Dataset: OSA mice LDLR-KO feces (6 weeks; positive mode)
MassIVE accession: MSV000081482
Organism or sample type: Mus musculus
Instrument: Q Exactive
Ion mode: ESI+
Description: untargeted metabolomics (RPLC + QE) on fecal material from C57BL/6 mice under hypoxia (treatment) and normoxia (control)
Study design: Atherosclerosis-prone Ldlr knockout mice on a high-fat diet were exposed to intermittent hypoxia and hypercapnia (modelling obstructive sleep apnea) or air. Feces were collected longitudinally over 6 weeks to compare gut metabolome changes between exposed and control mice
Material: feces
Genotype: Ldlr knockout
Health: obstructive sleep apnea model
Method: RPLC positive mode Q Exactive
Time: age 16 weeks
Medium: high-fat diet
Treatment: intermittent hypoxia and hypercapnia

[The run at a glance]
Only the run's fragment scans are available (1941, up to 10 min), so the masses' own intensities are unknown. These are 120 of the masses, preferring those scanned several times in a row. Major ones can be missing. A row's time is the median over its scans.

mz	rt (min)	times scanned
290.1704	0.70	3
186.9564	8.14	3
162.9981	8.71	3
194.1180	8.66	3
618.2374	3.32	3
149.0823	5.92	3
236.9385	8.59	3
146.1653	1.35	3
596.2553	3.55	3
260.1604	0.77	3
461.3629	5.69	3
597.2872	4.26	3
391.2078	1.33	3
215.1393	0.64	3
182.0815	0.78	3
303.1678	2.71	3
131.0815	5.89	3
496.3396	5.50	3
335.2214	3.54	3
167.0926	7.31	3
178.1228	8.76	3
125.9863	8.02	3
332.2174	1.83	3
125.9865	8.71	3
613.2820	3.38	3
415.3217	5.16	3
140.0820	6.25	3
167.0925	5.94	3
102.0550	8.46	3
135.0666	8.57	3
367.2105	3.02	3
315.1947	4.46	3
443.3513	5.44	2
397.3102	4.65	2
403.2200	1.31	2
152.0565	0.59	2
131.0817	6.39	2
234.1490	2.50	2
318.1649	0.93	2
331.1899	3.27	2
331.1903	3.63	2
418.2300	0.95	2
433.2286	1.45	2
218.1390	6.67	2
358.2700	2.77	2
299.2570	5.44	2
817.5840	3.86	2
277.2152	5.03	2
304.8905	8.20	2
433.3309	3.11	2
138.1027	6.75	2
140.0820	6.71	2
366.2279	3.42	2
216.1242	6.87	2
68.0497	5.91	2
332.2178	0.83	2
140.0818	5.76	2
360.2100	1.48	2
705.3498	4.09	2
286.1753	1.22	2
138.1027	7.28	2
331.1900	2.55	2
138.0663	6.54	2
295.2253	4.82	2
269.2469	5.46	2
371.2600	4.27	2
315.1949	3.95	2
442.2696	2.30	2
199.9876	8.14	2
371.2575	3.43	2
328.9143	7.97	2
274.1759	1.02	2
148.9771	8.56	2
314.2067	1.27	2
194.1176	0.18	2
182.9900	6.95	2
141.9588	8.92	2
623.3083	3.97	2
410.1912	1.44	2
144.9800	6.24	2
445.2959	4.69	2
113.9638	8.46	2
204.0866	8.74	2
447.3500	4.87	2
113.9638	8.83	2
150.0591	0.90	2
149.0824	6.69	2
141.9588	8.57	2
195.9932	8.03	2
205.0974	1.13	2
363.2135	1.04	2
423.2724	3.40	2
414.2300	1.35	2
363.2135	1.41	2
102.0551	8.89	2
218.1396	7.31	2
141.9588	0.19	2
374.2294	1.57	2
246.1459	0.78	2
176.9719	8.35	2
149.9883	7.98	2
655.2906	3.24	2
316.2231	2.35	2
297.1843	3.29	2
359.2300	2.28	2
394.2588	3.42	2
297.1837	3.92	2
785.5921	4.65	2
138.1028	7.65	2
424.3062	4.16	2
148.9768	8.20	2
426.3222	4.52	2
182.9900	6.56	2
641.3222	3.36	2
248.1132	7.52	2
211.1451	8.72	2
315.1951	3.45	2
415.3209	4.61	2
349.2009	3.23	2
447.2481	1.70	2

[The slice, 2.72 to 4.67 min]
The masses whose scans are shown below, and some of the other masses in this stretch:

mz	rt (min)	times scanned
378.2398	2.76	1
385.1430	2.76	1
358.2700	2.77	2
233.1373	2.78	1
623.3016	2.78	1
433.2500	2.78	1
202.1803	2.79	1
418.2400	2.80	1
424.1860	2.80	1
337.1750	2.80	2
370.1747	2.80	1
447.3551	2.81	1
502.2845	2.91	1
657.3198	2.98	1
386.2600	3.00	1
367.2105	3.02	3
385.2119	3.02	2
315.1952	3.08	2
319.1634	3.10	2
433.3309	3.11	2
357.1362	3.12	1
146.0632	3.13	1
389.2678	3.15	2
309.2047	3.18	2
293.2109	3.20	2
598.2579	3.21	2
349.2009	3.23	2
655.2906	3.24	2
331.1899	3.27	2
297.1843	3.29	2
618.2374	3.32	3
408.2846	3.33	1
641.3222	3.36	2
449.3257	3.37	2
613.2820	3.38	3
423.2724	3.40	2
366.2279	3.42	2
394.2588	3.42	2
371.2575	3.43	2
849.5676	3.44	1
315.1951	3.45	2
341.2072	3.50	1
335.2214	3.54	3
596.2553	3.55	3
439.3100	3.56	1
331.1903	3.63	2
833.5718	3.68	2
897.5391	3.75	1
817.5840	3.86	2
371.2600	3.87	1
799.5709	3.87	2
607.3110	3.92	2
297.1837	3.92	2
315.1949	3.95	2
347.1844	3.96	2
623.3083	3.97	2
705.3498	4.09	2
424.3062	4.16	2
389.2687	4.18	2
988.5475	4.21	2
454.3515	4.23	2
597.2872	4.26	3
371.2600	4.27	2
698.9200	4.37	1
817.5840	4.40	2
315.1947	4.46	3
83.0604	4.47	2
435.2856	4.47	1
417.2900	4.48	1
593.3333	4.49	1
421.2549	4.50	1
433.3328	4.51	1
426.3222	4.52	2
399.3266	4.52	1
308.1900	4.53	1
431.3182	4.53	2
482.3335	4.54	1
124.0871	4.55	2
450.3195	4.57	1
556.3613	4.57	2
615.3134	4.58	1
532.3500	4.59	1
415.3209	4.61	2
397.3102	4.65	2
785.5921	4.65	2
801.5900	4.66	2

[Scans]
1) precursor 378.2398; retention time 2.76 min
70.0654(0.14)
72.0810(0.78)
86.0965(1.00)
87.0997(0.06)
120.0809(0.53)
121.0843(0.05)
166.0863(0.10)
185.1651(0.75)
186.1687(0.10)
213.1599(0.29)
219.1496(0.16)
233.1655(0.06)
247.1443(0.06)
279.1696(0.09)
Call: Likely formula C20H31N3O4 ([M+H]+, ion C20H32N3O4+). (p = 0.99). Likely class: Polypeptides.
Chance of each structure for C20H31N3O4 [M+H]+:
- 0.19 Val-Leu-Phe, CC(C)CC(NC(=O)C(N)C(C)C)C(=O)NC(Cc1ccccc1)C(=O)O
- 0.08 Val-Ile-Phe, CCC(C)C(NC(=O)C(N)C(C)C)C(=O)NC(Cc1ccccc1)C(=O)O
- 0.73 other
Annotated peaks:
- 70.0654 C4H8N+
- 72.0810 C4H10N+
- 86.0965 C5H12N+
- 120.0809 C8H10N+
- 166.0863 C9H12NO2+
- 185.1651 C10H21N2O+
- 213.1599 C11H21N2O2+
- 219.1496 C13H19N2O+
- 233.1655 C14H21N2O+
- 247.1443 C14H19N2O2+
- 279.1696 C15H23N2O3+

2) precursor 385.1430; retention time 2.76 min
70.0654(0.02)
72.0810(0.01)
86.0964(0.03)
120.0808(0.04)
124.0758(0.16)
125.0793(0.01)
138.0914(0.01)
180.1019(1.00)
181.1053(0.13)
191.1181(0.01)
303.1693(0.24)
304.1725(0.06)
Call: Candidate ion formulas, none certain: C17H25N2O6S+ 0.30.

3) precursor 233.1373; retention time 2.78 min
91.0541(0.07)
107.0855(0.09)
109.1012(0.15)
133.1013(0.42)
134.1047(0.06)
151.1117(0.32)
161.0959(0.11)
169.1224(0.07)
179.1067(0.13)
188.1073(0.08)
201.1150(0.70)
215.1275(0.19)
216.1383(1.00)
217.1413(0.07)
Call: Best ion formula, uncertain: C11H21O5+. Much of the strong signal is not assigned to this ion.

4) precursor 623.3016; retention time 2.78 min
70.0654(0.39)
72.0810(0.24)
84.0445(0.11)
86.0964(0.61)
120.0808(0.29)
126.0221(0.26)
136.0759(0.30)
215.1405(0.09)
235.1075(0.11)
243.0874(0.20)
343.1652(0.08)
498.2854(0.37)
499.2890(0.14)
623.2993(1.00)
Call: By mass alone: 120.0808 C8H10N+, 86.0964 C5H12N+, 84.0445 C4H6NO+, 72.0810 C4H10N+, 70.0654 C4H8N+.

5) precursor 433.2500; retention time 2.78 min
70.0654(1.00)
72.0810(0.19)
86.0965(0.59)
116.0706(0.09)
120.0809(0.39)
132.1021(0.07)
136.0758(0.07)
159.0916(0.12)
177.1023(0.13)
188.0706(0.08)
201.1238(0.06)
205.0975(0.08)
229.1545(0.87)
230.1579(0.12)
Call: By mass alone: 159.0916 C10H11N2+, 120.0809 C8H10N+, 116.0706 C5H10NO2+, 86.0965 C5H12N+, 72.0810 C4H10N+, 70.0654 C4H8N+. Candidate ion formulas, none certain: C24H37N2O3S+ 0.11.

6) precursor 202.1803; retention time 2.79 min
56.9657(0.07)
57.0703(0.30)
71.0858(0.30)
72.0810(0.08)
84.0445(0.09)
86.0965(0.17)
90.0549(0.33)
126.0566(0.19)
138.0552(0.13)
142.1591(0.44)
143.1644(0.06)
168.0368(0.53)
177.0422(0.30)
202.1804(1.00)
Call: Likely formula C11H23NO2 ([M+H]+, ion C11H24NO2+). (p = 0.82). Likely class: Carboxylic acids and derivatives.
Annotated peaks:
- 57.0703 C4H9+
- 71.0858 C5H11+
- 72.0810 C4H10N+
- 84.0445 C4H6NO+
- 86.0965 C5H12N+
- 90.0549 C3H8NO2+
- 142.1591 C9H20N+
- 202.1804 precursor

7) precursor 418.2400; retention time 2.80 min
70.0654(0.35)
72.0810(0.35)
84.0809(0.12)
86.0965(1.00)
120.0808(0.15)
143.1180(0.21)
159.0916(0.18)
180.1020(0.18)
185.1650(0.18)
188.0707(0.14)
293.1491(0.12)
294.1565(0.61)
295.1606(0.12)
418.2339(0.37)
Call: By mass alone: 159.0916 C10H11N2+, 120.0808 C8H10N+, 86.0965 C5H12N+, 84.0809 C5H10N+, 72.0810 C4H10N+, 70.0654 C4H8N+.

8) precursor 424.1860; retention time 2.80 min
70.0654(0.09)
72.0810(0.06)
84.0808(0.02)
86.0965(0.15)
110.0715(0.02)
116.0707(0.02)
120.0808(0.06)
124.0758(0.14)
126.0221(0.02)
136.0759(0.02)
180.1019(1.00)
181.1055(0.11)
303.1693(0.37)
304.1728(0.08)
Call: Candidate ion formulas, none certain: C23H26N3O5+ 0.67. Top candidate: [M+H]+ of C23H25N3O5. Under C23H26N3O5+: fragments: 303.1693 C17H23N2O3+, 180.1019 C10H14NO2+, 124.0758 C7H10NO+, 120.0808 C8H10N+, 86.0965 C5H12N+, 72.0810 C4H10N+, 70.0654 C4H8N+.

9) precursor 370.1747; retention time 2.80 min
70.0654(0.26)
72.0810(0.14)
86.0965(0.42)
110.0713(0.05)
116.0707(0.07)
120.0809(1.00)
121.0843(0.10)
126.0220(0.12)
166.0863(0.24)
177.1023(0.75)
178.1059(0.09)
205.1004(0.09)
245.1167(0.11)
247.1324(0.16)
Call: Tentatively Gly-Phe-Phe, NCC(=O)NC(Cc1ccccc1)C(=O)NC(Cc1ccccc1)C(=O)O or a related isomer (C20H23N3O4, [M+H]+). (p = 0.66).
Annotated peaks:
- 70.0654 C4H8N+
- 72.0810 C4H10N+
- 86.0965 C5H12N+
- 110.0713 C5H8N3+
- 116.0707 C5H10NO2+
- 120.0809 C8H10N+
- 166.0863 C9H12NO2+
- 177.1023 C10H13N2O+
- 205.1004 C16H13+
- 245.1167 C15H17O3+
- 247.1324 C15H19O3+

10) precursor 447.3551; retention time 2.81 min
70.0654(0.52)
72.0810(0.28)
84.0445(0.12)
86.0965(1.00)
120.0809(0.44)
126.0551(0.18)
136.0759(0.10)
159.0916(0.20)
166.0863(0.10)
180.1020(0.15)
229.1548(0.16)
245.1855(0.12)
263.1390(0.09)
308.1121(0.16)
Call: By mass alone: 159.0916 C10H11N2+, 120.0809 C8H10N+, 86.0965 C5H12N+, 84.0445 C4H6NO+, 72.0810 C4H10N+, 70.0654 C4H8N+. Candidate ion formulas, none certain: C27H47N2O3+ 0.15.

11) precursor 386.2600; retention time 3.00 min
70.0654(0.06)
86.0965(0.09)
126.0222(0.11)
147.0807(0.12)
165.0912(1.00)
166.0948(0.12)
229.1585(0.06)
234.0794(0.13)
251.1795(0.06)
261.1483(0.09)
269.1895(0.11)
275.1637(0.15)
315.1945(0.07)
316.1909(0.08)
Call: By mass alone: 86.0965 C5H12N+, 70.0654 C4H8N+.

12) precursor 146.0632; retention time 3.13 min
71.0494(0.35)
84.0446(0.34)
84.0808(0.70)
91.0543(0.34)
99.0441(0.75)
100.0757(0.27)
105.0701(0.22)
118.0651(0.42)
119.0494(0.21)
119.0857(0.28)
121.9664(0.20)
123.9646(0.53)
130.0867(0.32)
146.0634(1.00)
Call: Best ion formula, uncertain: C6H12NOS+.

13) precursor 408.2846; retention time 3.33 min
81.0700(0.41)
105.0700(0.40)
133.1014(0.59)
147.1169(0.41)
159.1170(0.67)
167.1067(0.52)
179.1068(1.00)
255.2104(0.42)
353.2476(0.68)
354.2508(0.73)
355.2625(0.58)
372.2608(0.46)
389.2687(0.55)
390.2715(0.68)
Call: By mass alone: 159.1170 C12H15+, 147.1169 C11H15+, 133.1014 C10H13+, 105.0700 C8H9+, 81.0700 C6H9+.

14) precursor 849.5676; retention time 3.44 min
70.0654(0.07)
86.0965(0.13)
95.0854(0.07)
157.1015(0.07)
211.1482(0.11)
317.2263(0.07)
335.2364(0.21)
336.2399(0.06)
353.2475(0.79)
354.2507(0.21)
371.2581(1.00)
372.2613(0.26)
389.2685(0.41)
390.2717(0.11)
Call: By mass alone: 157.1015 C12H13+, 95.0854 C7H11+, 86.0965 C5H12N+, 70.0654 C4H8N+.

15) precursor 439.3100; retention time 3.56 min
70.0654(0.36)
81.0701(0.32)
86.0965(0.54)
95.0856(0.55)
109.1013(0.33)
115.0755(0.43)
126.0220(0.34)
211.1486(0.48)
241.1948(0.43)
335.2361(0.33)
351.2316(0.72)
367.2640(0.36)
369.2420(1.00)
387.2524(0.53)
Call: By mass alone: 109.1013 C8H13+, 95.0856 C7H11+, 86.0965 C5H12N+, 81.0701 C6H9+, 70.0654 C4H8N+.

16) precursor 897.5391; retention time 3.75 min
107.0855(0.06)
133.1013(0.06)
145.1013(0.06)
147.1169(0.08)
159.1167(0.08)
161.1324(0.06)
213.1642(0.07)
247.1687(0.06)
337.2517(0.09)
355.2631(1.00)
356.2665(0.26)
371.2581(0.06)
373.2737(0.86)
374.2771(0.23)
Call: By mass alone: 161.1324 C12H17+, 159.1167 C12H15+, 147.1169 C11H15+, 145.1013 C11H13+, 133.1013 C10H13+, 107.0855 C8H11+.

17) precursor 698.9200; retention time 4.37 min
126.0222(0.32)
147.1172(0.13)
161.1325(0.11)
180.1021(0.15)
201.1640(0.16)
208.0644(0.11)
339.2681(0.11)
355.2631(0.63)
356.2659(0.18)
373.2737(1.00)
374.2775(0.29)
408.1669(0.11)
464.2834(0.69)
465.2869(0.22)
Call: By mass alone: 161.1325 C12H17+, 147.1172 C11H15+.

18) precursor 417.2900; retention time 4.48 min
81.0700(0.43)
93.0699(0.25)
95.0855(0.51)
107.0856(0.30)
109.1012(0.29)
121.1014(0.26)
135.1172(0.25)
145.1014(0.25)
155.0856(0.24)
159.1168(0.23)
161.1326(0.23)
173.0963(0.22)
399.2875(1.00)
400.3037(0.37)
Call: By mass alone: 161.1326 C12H17+, 159.1168 C12H15+, 155.0856 C12H11+, 145.1014 C11H13+, 135.1172 C10H15+, 121.1014 C9H13+, 109.1012 C8H13+, 107.0856 C8H11+, 95.0855 C7H11+, 93.0699 C7H9+, 81.0700 C6H9+.

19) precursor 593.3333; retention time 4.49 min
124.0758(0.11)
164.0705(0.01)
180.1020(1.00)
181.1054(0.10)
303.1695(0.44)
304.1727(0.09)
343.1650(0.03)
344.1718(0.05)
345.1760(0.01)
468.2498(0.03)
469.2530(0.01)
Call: [M+H]+ of C33H44N4O6; best candidate, uncertain: Urobilinogen, CCC1=C(C)C(Cc2[nH]c(Cc3[nH]c(CC4NC(=O)C(C)=C4CC)c(C)c3CCC(=O)O)c(CCC(=O)O)c2C)NC1=O. (p = 0.65). Likely class: Tetrapyrroles and derivatives.
Chance of each structure for C33H44N4O6 [M+H]+:
- 0.65 Urobilinogen, CCC1=C(C)C(Cc2[nH]c(Cc3[nH]c(CC4NC(=O)C(C)=C4CC)c(C)c3CCC(=O)O)c(CCC(=O)O)c2C)NC1=O
- 0.06 CCC1=C(C)C(Cc2[nH]c(Cc3[nH]c(CC4NC(=O)C(CC)=C4C)c(C)c3CCC(=O)O)c(CCC(=O)O)c2C)NC1=O
- 0.29 other
Annotated peaks:
- 124.0758 C7H10NO+
- 180.1020 C10H14NO2+
- 303.1695 C17H23N2O3+

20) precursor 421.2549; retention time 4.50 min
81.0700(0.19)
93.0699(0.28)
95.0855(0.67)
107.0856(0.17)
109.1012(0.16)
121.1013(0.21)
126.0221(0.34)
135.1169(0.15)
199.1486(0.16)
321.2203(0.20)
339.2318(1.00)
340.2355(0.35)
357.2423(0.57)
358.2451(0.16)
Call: Likely formula C24H36O6 ([M+H]+, ion C24H37O6+). (p = 0.86). Likely class: Steroids and steroid derivatives.
Annotated peaks:
- 81.0700 C6H9+
- 93.0699 C7H9+
- 95.0855 C7H11+
- 107.0856 C8H11+
- 109.1012 C8H13+
- 121.1013 C9H13+
- 135.1169 C10H15+
- 199.1486 C15H19+
- 321.2203 C23H29O+
- 339.2318 C23H31O2+
- 357.2423 C23H33O3+

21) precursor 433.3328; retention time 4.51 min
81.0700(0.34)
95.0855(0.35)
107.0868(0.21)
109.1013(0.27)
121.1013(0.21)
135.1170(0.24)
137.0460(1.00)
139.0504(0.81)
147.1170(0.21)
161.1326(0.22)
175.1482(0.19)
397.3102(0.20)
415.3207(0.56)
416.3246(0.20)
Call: Best ion formula, uncertain: C27H45O4+. (p = 0.74).
Annotated peaks:
- 81.0700 C6H9+
- 95.0855 C7H11+
- 109.1013 C8H13+
- 121.1013 C9H13+
- 135.1170 C10H15+
- 147.1170 C11H15+
- 161.1326 C12H17+
- 175.1482 C13H19+
- 397.3102 C27H41O2+
- 415.3207 C27H43O3+

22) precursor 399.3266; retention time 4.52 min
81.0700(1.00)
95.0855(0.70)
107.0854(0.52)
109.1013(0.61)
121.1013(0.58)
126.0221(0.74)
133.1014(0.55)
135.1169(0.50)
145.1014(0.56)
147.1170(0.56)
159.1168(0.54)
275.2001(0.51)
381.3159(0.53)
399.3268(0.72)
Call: Best ion formula, uncertain: C27H43O2+. (p = 0.80).
Annotated peaks:
- 81.0700 C6H9+
- 95.0855 C7H11+
- 107.0854 C8H11+
- 109.1013 C8H13+
- 121.1013 C9H13+
- 133.1014 C10H13+
- 135.1169 C10H15+
- 145.1014 C11H13+
- 147.1170 C11H15+
- 159.1168 C12H15+
- 275.2001 C18H27O2+
- 381.3159 C27H41O+
- 399.3268 precursor

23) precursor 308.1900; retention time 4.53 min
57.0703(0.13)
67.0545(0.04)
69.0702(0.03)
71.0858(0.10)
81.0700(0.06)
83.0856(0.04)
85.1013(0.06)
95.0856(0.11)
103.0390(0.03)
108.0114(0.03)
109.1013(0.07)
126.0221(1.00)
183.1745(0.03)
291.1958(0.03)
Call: Likely formula C14H29NO4S ([M+H]+, ion C14H30NO4S+). (p = 0.99). Likely class: Fatty Acyls.
Chance of each structure for C14H29NO4S [M+H]+:
- 0.20 Tau-C12:0, CCCCCCCCCCCC(=O)NCCS(=O)(=O)O
- 0.80 other
Annotated peaks:
- 57.0703 C4H9+
- 71.0858 C5H11+
- 81.0700 C6H9+
- 85.1013 C6H13+
- 95.0856 C7H11+
- 109.1013 C8H13+
- 126.0221 C2H8NO3S+

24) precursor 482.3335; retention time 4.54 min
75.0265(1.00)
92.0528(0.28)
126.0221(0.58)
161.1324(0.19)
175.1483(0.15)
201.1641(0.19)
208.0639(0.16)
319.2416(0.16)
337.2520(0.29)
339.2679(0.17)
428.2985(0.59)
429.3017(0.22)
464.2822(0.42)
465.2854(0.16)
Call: Likely formula C27H47NO4S ([M+H]+, ion C27H48NO4S+). (p = 0.81). Likely class: Steroids and steroid derivatives. This scan alone may not settle the call.
Chance of each structure for C27H47NO4S [M+H]+:
- 0.32 CSCCNC(=O)CCC(C)C1CCC2C3C(O)CC4CC(O)CCC4(C)C3CC(O)C12C
- 0.11 CSCCNC(=O)CCC(C)C1CCC2C3C(O)C(O)C4CC(O)CCC4(C)C3CCC12C
- 0.57 other
Annotated peaks:
- 75.0265 C3H7S+
- 92.0528 C3H10NS+
- 126.0221 C2H8NO3S+
- 161.1324 C12H17+
- 175.1483 C13H19+
- 201.1641 C15H21+
- 208.0639 C7H14NO4S+
- 319.2416 C24H31+
- 337.2520 C24H33O+
- 339.2679 C24H35O+
- 428.2985 C27H42NOS+

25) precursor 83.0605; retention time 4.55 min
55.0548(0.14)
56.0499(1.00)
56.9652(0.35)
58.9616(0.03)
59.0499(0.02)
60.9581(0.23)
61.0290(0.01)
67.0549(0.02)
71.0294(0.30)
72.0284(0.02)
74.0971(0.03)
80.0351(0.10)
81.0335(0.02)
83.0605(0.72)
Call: [M+H]+ of C4H6N2; best candidate, uncertain: Fomepizole, Cc1cn[nH]c1.

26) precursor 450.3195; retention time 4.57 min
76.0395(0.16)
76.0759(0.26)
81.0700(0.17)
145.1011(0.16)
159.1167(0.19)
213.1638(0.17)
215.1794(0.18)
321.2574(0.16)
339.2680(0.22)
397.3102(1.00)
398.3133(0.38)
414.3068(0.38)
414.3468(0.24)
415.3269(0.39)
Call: Ion formula C26H44NO5+; adduct and structure open. (p = 1.00). Likely class: Steroids and steroid derivatives.
Annotated peaks:
- 76.0395 C2H6NO2+
- 76.0759 C3H10NO+
- 81.0700 C6H9+
- 145.1011 C11H13+
- 159.1167 C12H15+
- 213.1638 C16H21+
- 215.1794 C16H23+
- 321.2574 C24H33+
- 339.2680 C24H35O+

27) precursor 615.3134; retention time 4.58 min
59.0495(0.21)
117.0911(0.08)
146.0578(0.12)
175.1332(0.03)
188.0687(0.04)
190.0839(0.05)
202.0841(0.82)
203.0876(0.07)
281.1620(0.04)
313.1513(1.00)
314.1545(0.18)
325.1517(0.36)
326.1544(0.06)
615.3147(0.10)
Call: [M+Na]+ of C33H44N4O6; best candidate, uncertain: Urobilinogen, CCC1=C(C)C(Cc2[nH]c(Cc3[nH]c(CC4NC(=O)C(C)=C4CC)c(C)c3CCC(=O)O)c(CCC(=O)O)c2C)NC1=O. (p = 0.55). Likely class: Tetrapyrroles and derivatives.
Chance of each structure for C33H44N4O6 [M+Na]+:
- 0.55 Urobilinogen, CCC1=C(C)C(Cc2[nH]c(Cc3[nH]c(CC4NC(=O)C(C)=C4CC)c(C)c3CCC(=O)O)c(CCC(=O)O)c2C)NC1=O
- 0.16 CCC1=C(C)C(Cc2[nH]c(Cc3[nH]c(CC4NC(=O)C(CC)=C4C)c(C)c3CCC(=O)O)c(CCC(=O)O)c2C)NC1=O
- 0.29 other
Annotated peaks:
- 59.0495 C3H7O+
- 117.0911 C6H13O2+
- 146.0578 C7H9NNaO+
- 190.0839 C9H13NNaO2+
- 202.0841 C10H13NNaO2+
- 615.3147 precursor

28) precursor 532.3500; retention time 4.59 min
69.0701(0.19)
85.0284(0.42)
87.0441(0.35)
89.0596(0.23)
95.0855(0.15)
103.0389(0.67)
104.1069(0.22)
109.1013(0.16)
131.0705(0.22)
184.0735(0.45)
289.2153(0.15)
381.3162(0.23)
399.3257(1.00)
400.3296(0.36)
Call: By mass alone: 109.1013 C8H13+, 104.1069 C5H14NO+, 103.0389 C4H7O3+, 95.0855 C7H11+, 89.0596 C4H9O2+, 87.0441 C4H7O2+, 85.0284 C4H5O2+, 69.0701 C5H9+.

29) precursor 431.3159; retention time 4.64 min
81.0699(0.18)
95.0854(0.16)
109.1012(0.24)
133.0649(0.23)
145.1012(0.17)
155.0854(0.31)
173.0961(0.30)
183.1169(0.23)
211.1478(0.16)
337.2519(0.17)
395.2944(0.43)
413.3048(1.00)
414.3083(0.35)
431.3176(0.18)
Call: Ion formula C27H43O4+; adduct and structure open. This scan alone may not settle the call. (p = 0.96).
Annotated peaks:
- 81.0699 C6H9+
- 95.0854 C7H11+
- 109.1012 C8H13+
- 133.0649 C9H9O+
- 145.1012 C11H13+
- 155.0854 C12H11+
- 173.0961 C12H13O+
- 183.1169 C14H15+
- 211.1478 C16H19+
- 337.2519 C24H33O+
- 395.2944 C27H39O2+
- 413.3048 C27H41O3+
- 431.3176 precursor

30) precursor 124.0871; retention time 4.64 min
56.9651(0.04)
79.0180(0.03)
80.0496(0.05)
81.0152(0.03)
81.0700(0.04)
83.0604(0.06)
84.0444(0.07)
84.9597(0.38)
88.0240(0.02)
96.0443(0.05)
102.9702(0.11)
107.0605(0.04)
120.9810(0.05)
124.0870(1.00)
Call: Best ion formula, uncertain: C6H10N3+. Another ion of the same compound would help confirm this.

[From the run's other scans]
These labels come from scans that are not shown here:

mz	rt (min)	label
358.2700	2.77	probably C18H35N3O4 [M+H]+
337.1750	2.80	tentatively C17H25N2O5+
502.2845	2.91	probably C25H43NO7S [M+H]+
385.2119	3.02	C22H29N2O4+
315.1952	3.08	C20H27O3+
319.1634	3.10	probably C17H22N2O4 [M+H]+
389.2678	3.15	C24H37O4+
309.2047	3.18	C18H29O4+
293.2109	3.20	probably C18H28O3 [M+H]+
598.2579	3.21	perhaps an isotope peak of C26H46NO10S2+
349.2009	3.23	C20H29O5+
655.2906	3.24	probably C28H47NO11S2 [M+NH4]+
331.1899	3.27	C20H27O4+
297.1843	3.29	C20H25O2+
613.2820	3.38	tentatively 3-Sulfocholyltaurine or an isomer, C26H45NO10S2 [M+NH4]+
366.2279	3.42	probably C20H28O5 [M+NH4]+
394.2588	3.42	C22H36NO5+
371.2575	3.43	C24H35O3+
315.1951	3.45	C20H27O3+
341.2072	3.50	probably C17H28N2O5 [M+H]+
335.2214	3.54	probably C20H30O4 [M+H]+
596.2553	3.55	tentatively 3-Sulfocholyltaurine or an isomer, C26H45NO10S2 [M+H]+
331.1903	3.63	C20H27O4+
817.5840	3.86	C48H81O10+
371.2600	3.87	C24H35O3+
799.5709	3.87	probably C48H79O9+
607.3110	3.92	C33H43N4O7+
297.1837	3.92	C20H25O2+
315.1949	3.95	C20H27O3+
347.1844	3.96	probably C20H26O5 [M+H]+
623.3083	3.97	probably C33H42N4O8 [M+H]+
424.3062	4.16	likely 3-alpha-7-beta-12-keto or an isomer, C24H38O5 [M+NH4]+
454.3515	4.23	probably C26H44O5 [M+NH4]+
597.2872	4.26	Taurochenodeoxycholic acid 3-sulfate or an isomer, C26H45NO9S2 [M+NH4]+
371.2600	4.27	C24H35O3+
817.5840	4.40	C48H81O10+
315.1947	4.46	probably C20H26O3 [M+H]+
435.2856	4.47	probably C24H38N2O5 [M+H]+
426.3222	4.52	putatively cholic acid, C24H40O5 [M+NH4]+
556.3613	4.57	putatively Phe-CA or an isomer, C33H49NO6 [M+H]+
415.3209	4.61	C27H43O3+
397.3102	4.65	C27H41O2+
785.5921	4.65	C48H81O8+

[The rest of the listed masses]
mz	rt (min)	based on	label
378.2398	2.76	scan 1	probably C20H31N3O4 [M+H]+
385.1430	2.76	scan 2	unknown
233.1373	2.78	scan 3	tentatively C11H21O5+ (the spectrum may be mixed)
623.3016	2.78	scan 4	unknown
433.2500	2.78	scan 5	unknown
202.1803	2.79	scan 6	probably C11H23NO2 [M+H]+
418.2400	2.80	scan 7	unknown
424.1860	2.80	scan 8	unknown
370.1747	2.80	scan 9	tentatively Gly-Phe-Phe or an isomer, C20H23N3O4 [M+H]+
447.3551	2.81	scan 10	unknown
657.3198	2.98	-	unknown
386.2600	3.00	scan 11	unknown
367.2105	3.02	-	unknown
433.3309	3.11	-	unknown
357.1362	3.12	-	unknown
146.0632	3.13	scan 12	tentatively C6H12NOS+
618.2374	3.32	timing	probably [M+Na]+ of the molecule that gives 613.2820 (tentatively 3-Sulfocholyltaurine or an isomer)
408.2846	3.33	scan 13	unknown
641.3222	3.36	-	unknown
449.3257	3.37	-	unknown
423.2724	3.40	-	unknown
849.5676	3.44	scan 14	unknown
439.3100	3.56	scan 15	unknown
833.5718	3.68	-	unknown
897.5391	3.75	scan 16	unknown
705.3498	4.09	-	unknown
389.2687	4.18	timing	probably [M+H-H2O]+ of the molecule that gives 424.3062 (likely 3-alpha-7-beta-12-keto or an isomer)
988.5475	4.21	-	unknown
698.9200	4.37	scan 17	unknown
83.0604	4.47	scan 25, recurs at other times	tentatively Fomepizole, C4H6N2 [M+H]+ (perhaps background, or a peak's tail)
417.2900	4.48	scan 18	unknown
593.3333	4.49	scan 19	tentatively Urobilinogen, C33H44N4O6 [M+H]+
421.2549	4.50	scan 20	probably C24H36O6 [M+H]+
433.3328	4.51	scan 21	tentatively C27H45O4+
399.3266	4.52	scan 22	tentatively C27H43O2+
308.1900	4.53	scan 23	probably C14H29NO4S [M+H]+
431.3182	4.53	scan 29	probably C27H43O4+
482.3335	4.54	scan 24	probably C27H47NO4S [M+H]+
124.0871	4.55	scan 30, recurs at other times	tentatively C6H10N3+ (perhaps background, or a peak's tail)
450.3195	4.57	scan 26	C26H44NO5+
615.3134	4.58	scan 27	tentatively Urobilinogen, C33H44N4O6 [M+Na]+
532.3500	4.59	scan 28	unknown
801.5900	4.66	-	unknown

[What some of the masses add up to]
- At 3.38 min, 2 masses probably come from one molecule, tentatively 3-Sulfocholyltaurine or an isomer (C26H45NO10S2): 613.2820 [M+NH4]+ and 618.2374 [M+Na]+.
- At 4.16 min, 2 masses probably come from one molecule, likely 3-alpha-7-beta-12-keto or an isomer (C24H38O5): 424.3062 [M+NH4]+ and 389.2687 [M+H-H2O]+.